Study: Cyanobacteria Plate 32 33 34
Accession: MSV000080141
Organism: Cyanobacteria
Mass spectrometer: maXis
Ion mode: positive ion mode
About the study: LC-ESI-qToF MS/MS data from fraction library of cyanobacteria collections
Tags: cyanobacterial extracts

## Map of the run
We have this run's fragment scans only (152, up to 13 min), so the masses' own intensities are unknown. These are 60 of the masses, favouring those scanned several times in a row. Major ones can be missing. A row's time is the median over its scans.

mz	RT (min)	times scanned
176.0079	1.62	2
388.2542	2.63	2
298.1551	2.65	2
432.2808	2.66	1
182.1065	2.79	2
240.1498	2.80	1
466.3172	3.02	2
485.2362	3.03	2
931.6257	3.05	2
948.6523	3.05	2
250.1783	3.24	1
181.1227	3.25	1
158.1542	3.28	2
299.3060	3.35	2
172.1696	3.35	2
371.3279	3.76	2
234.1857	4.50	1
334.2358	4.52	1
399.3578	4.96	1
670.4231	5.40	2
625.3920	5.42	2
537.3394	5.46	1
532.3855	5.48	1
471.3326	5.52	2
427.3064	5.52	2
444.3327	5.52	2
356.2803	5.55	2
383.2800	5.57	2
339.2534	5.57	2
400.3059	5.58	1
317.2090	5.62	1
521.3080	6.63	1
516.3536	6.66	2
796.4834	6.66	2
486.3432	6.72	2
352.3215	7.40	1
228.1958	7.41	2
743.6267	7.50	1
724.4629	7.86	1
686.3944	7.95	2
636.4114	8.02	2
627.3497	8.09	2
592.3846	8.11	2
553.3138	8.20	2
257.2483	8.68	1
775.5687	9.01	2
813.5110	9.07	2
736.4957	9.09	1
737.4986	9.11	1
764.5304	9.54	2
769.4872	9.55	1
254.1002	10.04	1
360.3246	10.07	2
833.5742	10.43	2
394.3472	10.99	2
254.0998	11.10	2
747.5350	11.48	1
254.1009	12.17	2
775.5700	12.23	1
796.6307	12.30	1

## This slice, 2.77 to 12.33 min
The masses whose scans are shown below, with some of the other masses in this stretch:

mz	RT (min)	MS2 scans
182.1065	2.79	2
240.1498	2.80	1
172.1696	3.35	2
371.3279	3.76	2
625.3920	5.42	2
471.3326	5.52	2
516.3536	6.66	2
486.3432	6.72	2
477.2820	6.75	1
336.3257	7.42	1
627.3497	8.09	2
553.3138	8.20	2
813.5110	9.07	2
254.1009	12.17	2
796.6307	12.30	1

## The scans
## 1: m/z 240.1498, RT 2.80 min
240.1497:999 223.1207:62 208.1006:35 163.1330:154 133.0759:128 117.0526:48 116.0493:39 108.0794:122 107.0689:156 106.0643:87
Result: The ion is C15H18N3+. This scan alone may not settle the call.

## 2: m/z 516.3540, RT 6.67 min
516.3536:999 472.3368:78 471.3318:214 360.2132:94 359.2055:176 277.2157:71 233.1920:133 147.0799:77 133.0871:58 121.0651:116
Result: Tentative composition C27H50NO8+.
Peak formulas, by exact mass: 121.0651 C8H9O+; 147.0799 C10H11O+; 277.2157 C18H29O2+; 359.2055 C18H31O7+; 471.3318 C26H47O7+ (loss of CH3NO); 516.3536 precursor
Chance of each structure for C27H46O8 [M+NH4]+: CC(C)(C)CC(C)(C)c1ccc(OCCOCCOCCOCCOCCOCCOC=O)cc1 (in silico), p=0.17; none of these, p=0.83

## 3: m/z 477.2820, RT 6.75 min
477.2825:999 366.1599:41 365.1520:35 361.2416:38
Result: Tentative composition C25H42NaO7+. This ion alone may not settle the call.

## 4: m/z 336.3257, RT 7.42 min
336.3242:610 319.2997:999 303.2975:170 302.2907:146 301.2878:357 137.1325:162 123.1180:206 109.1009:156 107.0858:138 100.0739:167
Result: Tentatively the lipid FA 22:2 amide (C22H41NO, [M+H]+). This scan alone may not settle the call.
Peak formulas, by exact mass: 107.0858 C8H11+; 109.1009 C8H13+; 137.1325 C10H17+; 301.2878 C22H37+ (loss of H2O + NH3); 319.2997 C22H39O+ (loss of NH3); 336.3242 precursor

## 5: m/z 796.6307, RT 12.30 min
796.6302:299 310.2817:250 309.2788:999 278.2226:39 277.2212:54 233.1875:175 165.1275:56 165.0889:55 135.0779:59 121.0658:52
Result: C46H86NO9+; most likely C46H82O9 as [M+NH4]+. No structure assigned.
Peak formulas, by exact mass: 121.0658 C8H9O+; 165.1275 C11H17O+; 309.2788 C20H37O2+; 796.6302 precursor
Chance of each structure for C46H82O9 [M+NH4]+: CCCCCCCCC=CCCCCCCCC(=O)OCCOCCOCCOCCOCCOCCOCCOc1ccc(CCCCCCCC)cc1 (in silico), p=0.22; none of these, p=0.78

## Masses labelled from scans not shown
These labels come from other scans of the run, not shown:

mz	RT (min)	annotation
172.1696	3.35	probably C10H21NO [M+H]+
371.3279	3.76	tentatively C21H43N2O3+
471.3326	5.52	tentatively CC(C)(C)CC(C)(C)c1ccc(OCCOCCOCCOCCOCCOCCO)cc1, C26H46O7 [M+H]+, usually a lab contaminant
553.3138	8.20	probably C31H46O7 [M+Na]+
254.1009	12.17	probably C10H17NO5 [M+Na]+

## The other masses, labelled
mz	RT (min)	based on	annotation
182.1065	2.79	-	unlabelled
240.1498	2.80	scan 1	probably C15H18N3+
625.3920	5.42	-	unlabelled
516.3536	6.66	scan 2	tentatively C27H50NO8+
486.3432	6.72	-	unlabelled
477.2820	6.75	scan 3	tentatively C25H42NaO7+
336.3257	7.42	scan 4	tentatively FA 22:2 amide, C22H41NO [M+H]+, usually a lab contaminant
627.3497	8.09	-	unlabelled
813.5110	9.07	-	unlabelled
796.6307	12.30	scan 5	probably C46H82O9 [M+NH4]+